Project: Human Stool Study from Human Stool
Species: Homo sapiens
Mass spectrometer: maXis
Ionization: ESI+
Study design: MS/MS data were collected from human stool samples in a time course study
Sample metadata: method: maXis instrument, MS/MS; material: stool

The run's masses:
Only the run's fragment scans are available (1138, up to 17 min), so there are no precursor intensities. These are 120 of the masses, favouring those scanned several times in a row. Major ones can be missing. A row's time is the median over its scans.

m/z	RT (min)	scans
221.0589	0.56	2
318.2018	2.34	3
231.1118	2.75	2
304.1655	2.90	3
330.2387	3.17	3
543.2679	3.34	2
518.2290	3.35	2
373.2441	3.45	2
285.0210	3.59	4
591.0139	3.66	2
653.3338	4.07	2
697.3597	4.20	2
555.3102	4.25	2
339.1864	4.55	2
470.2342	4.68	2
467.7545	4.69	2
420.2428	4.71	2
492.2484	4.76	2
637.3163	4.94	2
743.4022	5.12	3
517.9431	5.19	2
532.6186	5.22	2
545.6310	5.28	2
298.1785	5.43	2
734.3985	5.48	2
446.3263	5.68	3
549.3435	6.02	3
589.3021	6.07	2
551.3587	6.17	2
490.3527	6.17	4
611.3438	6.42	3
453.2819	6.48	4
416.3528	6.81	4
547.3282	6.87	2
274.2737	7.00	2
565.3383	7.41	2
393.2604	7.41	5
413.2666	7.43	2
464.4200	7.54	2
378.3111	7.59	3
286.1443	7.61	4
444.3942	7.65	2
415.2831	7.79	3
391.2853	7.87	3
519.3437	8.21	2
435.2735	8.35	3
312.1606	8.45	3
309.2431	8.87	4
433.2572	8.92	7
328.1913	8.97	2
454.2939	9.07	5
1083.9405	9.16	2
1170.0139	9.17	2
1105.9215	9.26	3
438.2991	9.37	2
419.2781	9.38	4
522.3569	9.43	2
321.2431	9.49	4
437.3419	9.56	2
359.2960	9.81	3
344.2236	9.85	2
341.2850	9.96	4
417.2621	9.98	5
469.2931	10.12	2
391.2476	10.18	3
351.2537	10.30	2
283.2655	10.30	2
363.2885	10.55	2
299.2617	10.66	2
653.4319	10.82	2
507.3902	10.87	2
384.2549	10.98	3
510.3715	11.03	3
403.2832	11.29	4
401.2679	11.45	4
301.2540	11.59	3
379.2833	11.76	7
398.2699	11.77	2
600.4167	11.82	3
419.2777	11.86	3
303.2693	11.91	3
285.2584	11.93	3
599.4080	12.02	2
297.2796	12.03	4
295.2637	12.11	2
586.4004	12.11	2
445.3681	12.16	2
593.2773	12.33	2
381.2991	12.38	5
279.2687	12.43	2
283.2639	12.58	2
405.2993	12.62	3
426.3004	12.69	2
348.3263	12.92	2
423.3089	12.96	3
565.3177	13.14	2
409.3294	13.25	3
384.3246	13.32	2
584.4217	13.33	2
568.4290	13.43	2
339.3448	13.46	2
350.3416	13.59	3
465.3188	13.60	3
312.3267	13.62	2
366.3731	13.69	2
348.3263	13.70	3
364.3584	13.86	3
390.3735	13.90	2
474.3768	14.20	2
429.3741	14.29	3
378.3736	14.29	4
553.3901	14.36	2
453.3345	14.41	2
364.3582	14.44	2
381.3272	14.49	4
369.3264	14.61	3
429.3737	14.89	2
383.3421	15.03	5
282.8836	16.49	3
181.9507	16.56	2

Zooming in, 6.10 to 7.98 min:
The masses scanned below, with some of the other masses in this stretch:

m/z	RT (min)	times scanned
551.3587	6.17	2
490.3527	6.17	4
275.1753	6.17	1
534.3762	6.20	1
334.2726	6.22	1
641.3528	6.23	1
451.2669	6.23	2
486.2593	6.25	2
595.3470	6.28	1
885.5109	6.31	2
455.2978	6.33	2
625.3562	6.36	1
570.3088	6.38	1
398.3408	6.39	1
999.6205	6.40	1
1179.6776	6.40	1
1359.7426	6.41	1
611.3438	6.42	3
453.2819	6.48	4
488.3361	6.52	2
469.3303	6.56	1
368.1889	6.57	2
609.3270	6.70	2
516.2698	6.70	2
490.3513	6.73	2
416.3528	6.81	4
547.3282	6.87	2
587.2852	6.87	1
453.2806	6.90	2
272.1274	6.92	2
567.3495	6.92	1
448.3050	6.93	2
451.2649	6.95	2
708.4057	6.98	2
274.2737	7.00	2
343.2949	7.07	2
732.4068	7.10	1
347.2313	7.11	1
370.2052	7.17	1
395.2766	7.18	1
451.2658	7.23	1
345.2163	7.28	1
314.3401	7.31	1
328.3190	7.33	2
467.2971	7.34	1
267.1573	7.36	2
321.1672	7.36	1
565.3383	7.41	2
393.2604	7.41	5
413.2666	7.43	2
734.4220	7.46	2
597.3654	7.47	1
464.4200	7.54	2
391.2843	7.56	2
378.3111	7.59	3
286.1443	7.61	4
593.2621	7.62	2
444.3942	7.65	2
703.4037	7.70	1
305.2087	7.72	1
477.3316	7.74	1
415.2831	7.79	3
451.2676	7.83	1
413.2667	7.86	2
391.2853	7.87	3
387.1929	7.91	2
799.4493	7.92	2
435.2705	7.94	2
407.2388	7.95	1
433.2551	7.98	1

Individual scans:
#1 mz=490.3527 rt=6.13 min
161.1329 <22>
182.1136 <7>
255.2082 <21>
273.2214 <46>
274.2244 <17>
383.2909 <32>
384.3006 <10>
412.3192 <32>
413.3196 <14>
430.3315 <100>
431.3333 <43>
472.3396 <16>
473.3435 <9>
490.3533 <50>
Best ion formula, uncertain: C29H48NO5+. The call may need more than this one scan.
Peak assignments:
490.3533 = C29H48NO5+ precursor
430.3315 = C27H44NO3+
273.2214 = C19H29O+
161.1329 = C12H17+

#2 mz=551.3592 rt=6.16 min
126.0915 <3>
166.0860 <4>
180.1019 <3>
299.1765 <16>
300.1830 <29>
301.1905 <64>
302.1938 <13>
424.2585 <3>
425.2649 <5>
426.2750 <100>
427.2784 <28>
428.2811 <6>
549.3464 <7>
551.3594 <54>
Best ion formula, uncertain: C32H47N4O4+.
Peak assignments:
551.3594 = C32H47N4O4+ precursor
426.2750 = C25H36N3O3+
300.1830 = C18H24N2O2+•
299.1765 = C18H23N2O2+

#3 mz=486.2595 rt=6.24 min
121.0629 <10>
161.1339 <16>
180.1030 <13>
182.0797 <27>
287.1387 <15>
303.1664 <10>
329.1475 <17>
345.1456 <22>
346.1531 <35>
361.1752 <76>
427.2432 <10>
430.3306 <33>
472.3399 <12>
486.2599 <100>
Ion C26H36N3O6+, likely [M+H]+ of C26H35N3O6; structure open. A better scan would help confirm this.
Peak assignments:
486.2599 = C26H36N3O6+ precursor
361.1752 = C19H25N2O5+
346.1531 = C18H22N2O5+•
345.1456 = C18H21N2O5+
287.1387 = C16H19N2O3+
180.1030 = C10H14NO2+
161.1339 = C12H17+
121.0629 = C6H7N3+•

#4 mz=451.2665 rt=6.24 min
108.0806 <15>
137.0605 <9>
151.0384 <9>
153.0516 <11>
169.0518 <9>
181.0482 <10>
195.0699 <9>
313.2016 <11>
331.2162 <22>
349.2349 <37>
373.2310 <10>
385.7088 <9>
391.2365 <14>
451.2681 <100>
Fragments with one fitting formula: 108.0806 C7H10N+.

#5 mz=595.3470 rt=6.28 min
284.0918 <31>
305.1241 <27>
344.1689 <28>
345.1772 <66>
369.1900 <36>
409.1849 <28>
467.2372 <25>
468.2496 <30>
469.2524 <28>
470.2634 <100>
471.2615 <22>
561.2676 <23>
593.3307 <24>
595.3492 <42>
No annotation.

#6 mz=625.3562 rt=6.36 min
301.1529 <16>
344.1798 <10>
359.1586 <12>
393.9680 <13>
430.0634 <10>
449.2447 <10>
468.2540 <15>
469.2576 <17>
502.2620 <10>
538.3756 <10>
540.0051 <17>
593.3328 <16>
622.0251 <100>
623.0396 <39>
Precursor loses CH4O to 593.3328.

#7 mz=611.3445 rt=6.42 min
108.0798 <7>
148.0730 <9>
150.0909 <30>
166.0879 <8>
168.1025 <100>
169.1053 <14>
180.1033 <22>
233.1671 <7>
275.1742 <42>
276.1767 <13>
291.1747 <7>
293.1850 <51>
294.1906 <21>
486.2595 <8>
Ion C33H47N4O7+, likely [M+H]+ of C33H46N4O7; structure open. Likely class: Tetrapyrroles and derivatives.
Peak assignments:
486.2595 = C26H36N3O6+
291.1747 = C21H23O+
233.1671 = C14H21N2O+
180.1033 = C10H14NO2+
168.1025 = C9H14NO2+
166.0879 = C9H12NO2+
148.0730 = C4H10N3O3+

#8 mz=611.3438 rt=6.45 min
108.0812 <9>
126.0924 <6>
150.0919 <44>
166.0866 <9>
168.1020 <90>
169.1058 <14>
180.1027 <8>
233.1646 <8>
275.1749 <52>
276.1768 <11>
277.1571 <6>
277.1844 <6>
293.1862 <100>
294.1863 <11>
Ion C33H47N4O7+, likely [M+H]+ of C33H46N4O7; structure open. Likely class: Tetrapyrroles and derivatives. A better scan would help confirm this.
Peak assignments:
294.1863 = C20H24NO+
293.1862 = C16H25N2O3+
277.1571 = C15H21N2O3+
275.1749 = C16H23N2O2+
233.1646 = C14H21N2O+
180.1027 = C10H14NO2+
168.1020 = C9H14NO2+
166.0866 = C9H12NO2+
150.0919 = C9H12NO+
126.0924 = C7H12NO+
108.0812 = C7H10N+

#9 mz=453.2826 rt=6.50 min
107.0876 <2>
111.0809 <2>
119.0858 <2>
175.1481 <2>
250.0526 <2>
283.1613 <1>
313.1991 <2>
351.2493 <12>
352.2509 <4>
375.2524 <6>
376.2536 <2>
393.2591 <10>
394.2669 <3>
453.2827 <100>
Fragments with one fitting formula: 119.0858 C9H11+.

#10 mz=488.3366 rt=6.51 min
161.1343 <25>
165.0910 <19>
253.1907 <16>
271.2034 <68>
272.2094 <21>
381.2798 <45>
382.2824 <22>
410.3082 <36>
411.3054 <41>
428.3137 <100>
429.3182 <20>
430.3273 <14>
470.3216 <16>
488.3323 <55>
Fragments with one fitting formula: 161.1343 C12H17+.

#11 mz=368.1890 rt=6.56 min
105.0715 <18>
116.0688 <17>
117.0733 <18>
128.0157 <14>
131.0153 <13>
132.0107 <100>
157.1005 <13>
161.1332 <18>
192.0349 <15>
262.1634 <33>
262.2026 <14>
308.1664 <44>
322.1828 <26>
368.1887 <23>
The ion is C19H30NO4S+. A better scan would help confirm this.

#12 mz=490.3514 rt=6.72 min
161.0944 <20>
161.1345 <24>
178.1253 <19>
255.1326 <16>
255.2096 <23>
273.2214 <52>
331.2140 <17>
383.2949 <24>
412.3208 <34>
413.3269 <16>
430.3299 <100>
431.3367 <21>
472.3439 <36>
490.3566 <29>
The ion is C29H48NO5+. A better scan would help confirm this.

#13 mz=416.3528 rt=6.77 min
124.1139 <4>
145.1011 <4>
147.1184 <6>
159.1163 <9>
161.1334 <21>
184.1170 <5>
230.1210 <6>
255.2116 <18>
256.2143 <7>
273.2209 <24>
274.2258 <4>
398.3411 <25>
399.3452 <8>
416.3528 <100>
[M+H]+ of C27H45NO2, probably Tomatidine, CC1CCC2(NC1)OC1CC3C4CCC5CC(O)CCC5(C)C4CCC3(C)C1C2C. Likely class: Steroids and steroid derivatives.
Candidates for C27H45NO2 [M+H]+, with the chance of each:
Tomatidine, CC1CCC2(NC1)OC1CC3C4CCC5CC(O)CCC5(C)C4CCC3(C)C1C2C, p=0.86
not listed, p=0.14
Peak assignments:
416.3528 = C27H46NO2+ precursor
398.3411 = C27H44NO+
273.2209 = C19H29O+
255.2116 = C19H27+
161.1334 = C12H17+
147.1184 = C11H15+
145.1011 = C11H13+

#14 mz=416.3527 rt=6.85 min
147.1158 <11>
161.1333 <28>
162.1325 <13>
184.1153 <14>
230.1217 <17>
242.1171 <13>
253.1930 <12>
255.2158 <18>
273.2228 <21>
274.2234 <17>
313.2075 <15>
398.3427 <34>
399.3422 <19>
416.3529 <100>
[M+H]+ of C27H45NO2; best candidate, uncertain: Tomatidine, CC1CCC2(NC1)OC1CC3C4CCC5CC(O)CCC5(C)C4CCC3(C)C1C2C.

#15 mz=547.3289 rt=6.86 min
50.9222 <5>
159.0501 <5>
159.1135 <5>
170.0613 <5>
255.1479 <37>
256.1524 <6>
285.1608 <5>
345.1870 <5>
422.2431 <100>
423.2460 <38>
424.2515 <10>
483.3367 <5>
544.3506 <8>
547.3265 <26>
Ion C32H43N4O4+, likely [M+H]+ of C32H42N4O4; structure open. Likely class: Tetrapyrroles and derivatives. A better scan would help confirm this.
Peak assignments:
547.3265 = C32H43N4O4+ precursor
422.2431 = C25H32N3O3+
345.1870 = C24H25O2+
285.1608 = C17H21N2O2+
170.0613 = C11H8NO+
159.1135 = C7H15N2O2+

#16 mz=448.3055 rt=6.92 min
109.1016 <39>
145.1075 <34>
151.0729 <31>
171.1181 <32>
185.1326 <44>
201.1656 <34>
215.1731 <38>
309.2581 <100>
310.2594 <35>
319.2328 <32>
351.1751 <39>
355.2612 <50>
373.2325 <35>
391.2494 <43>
The ion is C26H42NO5+. Much of the strong signal is not assigned to this ion.

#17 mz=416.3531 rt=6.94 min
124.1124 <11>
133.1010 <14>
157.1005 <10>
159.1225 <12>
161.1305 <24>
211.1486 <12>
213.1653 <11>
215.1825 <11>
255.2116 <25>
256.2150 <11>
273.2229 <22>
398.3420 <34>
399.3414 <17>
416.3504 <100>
Precursor loses H2O to 398.3420. Fragments with one fitting formula: 124.1124 C8H14N+.

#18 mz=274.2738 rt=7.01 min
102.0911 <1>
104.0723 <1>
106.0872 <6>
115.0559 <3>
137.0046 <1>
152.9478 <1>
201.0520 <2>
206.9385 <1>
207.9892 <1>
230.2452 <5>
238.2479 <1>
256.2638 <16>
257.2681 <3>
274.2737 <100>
Ion C16H36NO2+, likely [M+H]+ of C16H35NO2; structure open.
Candidates, with the chance of each:
Palmitic acid, CCCCCCCCCCCCCCCC(=O)O as [M+NH4]+, p=0.15
Lauryldiethanolamine, CCCCCCCCCCCCN(CCO)CCO as [M+H]+, p=0.04
not listed, p=0.81
Peak assignments:
274.2737 = C16H36NO2+ precursor
256.2638 = C16H34NO+
106.0872 = C4H12NO2+
102.0911 = C5H12NO+

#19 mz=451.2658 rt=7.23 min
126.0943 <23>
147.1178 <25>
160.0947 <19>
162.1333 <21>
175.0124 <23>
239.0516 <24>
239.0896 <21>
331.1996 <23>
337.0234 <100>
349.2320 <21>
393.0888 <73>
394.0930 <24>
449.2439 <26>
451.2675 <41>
Fragments with one fitting formula: 147.1178 C11H15+.

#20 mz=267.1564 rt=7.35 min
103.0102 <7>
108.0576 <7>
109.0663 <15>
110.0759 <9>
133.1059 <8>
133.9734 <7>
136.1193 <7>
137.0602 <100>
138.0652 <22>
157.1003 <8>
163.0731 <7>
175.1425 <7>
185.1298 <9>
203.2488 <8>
No annotation.

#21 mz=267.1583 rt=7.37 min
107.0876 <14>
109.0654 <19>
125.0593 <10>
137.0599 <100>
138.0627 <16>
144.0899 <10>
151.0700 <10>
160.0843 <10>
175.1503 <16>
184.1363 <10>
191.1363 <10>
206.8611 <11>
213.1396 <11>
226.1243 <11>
Best ion formula, uncertain: C15H23O4+.
Peak assignments:
137.0599 = C8H9O2+
125.0593 = C7H9O2+
109.0654 = C7H9O+

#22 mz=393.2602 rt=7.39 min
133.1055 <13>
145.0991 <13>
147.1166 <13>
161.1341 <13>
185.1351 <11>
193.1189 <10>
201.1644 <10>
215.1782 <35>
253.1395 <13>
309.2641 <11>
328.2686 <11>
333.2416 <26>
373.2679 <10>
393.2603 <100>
Precursor loses C2H4O2 to 333.2416. Fragments with one fitting formula: 161.1341 C12H17+.

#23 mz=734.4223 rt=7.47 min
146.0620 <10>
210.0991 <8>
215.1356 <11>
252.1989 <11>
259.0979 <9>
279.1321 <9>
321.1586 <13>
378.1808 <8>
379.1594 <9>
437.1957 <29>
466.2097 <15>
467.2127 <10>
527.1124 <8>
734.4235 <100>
No annotation.

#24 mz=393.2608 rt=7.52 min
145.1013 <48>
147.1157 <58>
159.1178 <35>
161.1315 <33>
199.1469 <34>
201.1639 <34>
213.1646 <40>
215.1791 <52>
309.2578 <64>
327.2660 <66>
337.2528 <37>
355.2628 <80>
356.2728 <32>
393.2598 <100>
Best ion formula, uncertain: C21H38NaO5+.
Peak assignments:
393.2598 = C21H38NaO5+ precursor
213.1646 = C16H21+
201.1639 = C15H21+
159.1178 = C12H15+
145.1013 = C11H13+

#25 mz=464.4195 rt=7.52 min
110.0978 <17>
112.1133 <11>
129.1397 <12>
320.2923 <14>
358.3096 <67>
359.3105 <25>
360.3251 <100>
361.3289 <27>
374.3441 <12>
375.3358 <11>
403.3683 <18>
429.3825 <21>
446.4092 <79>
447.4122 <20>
Precursor loses H2O to 446.4092, H2O + NH3 to 429.3825. Fragments with one fitting formula: 129.1397 C7H17N2+, 112.1133 C7H14N+, 110.0978 C7H12N+.

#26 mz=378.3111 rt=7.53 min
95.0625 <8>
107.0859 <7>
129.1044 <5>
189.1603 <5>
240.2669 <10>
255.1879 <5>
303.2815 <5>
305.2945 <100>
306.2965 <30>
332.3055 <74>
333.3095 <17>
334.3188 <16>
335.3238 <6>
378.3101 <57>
Ranked ion formulas (unconfirmed): C22H40N3O2+ 0.52. If right, neutral C22H39N3O2, [M+H]+. If C22H40N3O2+: fragment formulas: 332.3055 C21H38N3+, 305.2945 C20H37N2+, 303.2815 C20H35N2+, 189.1603 C9H21N2O2+, 107.0859 C8H11+. Precursor loses CH2O2 to 332.3055.

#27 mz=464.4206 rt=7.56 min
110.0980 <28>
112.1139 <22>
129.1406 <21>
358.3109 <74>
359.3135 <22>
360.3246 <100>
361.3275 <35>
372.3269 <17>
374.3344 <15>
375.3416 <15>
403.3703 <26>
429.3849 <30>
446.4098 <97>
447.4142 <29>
Precursor loses H2O to 446.4098, H2O + NH3 to 429.3849. Fragments with one fitting formula: 110.0980 C7H12N+.

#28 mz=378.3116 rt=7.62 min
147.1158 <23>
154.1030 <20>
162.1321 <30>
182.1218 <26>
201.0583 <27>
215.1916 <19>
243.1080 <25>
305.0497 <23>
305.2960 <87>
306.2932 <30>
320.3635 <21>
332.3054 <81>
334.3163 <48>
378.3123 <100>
The ion is C22H40N3O2+. A better scan would help confirm this.

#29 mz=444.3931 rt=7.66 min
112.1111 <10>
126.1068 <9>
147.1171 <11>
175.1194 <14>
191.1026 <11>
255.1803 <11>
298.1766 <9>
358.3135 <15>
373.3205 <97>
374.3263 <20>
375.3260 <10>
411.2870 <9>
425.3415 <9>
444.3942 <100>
Fragments with one fitting formula: 147.1171 C11H15+.

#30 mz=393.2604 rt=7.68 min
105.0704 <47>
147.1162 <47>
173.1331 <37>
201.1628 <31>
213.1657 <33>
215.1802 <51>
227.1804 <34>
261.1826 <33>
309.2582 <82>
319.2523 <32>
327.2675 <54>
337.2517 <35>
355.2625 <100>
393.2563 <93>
Fragments with one fitting formula: 173.1331 C13H17+, 105.0704 C8H9+.

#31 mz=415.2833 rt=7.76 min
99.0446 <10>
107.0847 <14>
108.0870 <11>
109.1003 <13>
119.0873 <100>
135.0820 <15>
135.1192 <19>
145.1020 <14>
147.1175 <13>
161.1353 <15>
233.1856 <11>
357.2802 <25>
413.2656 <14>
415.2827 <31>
The ion is C24H40NaO4+.

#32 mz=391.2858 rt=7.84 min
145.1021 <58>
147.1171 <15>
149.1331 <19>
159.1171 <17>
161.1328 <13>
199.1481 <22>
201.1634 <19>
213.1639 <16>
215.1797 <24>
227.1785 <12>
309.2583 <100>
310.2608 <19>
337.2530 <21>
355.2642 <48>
[M+H]+, C24H38O4, CC(CCC(=O)O)C1CCC2C3CCC4CC(O)CCC4(C)C3CC(=O)C12C, 12-Ketolithocholic acid [level 2]. (Steroids and steroid derivatives).
Peak assignments:
355.2642 = C24H35O2+
337.2530 = C24H33O+
309.2583 = C23H33+
215.1797 = C16H23+
213.1639 = C16H21+
201.1634 = C15H21+
199.1481 = C15H19+
161.1328 = C12H17+
159.1171 = C12H15+
149.1331 = C11H17+
147.1171 = C11H15+
145.1021 = C11H13+

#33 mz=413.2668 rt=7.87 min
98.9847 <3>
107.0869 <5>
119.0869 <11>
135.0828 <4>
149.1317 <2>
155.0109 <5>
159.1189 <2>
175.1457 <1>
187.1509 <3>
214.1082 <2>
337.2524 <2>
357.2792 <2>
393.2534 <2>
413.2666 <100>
Elutes with scan 32, and together they fit one molecule, C24H38O4, as [M+H]+ there and [M+Na]+ here. So this ion is probably C24H38NaO4+.
Candidates for C24H38O4 [M+Na]+, with the chance of each:
Apocholic acid, CC(CCC(=O)O)C1CCC2=C3CCC4CC(O)CCC4(C)C3CC(O)C21C, p=0.33
3alpha,12beta-Dihydroxy-5beta-chol-9(11)-en-24-oic Acid, CC(CCC(=O)O)C1CCC2C3CCC4CC(O)CCC4(C)C3=CC(O)C12C, p=0.10
not listed, p=0.57
Peak assignments:
413.2666 = C24H38NaO4+ precursor
119.0869 = C9H11+
107.0869 = C8H11+

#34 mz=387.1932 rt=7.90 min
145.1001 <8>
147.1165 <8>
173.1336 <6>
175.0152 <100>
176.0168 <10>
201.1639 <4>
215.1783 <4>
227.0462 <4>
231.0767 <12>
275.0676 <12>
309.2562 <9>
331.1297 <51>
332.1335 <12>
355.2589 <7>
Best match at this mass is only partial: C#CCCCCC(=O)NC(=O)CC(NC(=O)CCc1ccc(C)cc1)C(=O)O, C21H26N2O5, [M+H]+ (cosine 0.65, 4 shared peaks). Precursor loses C4H8 to 331.1297. Fragments with one fitting formula: 173.1336 C13H17+.

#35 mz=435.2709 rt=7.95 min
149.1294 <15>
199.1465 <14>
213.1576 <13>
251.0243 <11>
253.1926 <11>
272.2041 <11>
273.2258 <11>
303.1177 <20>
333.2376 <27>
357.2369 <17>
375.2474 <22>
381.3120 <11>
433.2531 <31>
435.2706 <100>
Best ion formula, uncertain: C23H40NaO6+. The call may need more than this one scan.

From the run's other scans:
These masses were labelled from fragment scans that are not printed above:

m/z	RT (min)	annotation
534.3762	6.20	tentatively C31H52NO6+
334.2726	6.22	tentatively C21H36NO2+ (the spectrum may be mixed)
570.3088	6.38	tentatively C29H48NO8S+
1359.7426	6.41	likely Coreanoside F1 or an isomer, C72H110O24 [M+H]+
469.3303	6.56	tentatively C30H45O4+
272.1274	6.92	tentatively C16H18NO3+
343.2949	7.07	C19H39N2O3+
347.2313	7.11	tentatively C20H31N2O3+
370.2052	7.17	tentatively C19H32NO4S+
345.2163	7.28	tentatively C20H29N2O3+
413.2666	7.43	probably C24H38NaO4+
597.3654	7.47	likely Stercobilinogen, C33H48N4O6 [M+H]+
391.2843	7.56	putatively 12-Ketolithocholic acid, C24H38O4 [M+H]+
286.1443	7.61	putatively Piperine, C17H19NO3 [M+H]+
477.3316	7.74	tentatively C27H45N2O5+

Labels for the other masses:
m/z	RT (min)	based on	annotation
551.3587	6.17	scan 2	tentatively C32H47N4O4+
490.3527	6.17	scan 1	tentatively C29H48NO5+
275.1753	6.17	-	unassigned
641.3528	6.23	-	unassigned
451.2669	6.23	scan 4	unassigned
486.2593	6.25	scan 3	probably C26H35N3O6 [M+H]+
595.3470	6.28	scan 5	unassigned
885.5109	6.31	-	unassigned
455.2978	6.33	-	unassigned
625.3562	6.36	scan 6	unassigned
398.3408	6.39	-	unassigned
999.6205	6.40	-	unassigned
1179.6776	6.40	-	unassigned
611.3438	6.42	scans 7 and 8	probably C33H46N4O7 [M+H]+
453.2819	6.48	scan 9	unassigned
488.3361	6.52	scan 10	unassigned
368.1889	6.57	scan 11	probably C19H30NO4S+
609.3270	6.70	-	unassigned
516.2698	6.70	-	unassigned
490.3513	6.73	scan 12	probably C29H48NO5+
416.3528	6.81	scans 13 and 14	likely Tomatidine, C27H45NO2 [M+H]+
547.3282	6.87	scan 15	probably C32H42N4O4 [M+H]+
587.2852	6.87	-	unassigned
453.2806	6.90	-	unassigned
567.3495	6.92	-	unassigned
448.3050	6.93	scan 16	probably C26H42NO5+ (the spectrum may be mixed)
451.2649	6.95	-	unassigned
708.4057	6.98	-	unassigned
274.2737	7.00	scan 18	probably C16H35NO2 [M+H]+
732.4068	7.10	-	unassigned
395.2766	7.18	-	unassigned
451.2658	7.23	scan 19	unassigned
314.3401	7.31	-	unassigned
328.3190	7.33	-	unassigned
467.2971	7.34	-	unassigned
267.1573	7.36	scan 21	tentatively C15H23O4+
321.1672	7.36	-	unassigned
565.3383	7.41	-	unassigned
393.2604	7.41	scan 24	tentatively C21H38NaO5+
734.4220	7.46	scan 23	unassigned
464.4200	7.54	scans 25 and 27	unassigned
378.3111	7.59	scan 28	probably C22H40N3O2+
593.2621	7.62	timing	probably [2M+Na]+ of the molecule that gives 286.1443 (putatively Piperine)
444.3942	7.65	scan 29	unassigned
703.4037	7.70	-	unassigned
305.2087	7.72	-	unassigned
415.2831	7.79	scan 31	probably C24H40NaO4+
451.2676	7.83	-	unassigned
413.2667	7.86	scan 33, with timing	probably [M+Na]+ of the molecule that gives 391.2853 (putatively 12-Ketolithocholic acid)
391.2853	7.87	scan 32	putatively 12-Ketolithocholic acid, C24H38O4 [M+H]+
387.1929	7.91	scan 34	unassigned
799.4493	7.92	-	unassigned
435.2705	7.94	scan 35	tentatively C23H40NaO6+
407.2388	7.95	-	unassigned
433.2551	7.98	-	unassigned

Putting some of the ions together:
- At 7.61 min, 2 masses probably come from one molecule, putatively Piperine (C17H19NO3): 286.1443 [M+H]+ and 593.2621 [2M+Na]+.
- At 7.87 min, 2 masses probably come from one molecule, putatively 12-Ketolithocholic acid (C24H38O4): 391.2853 [M+H]+ and 413.2667 [M+Na]+.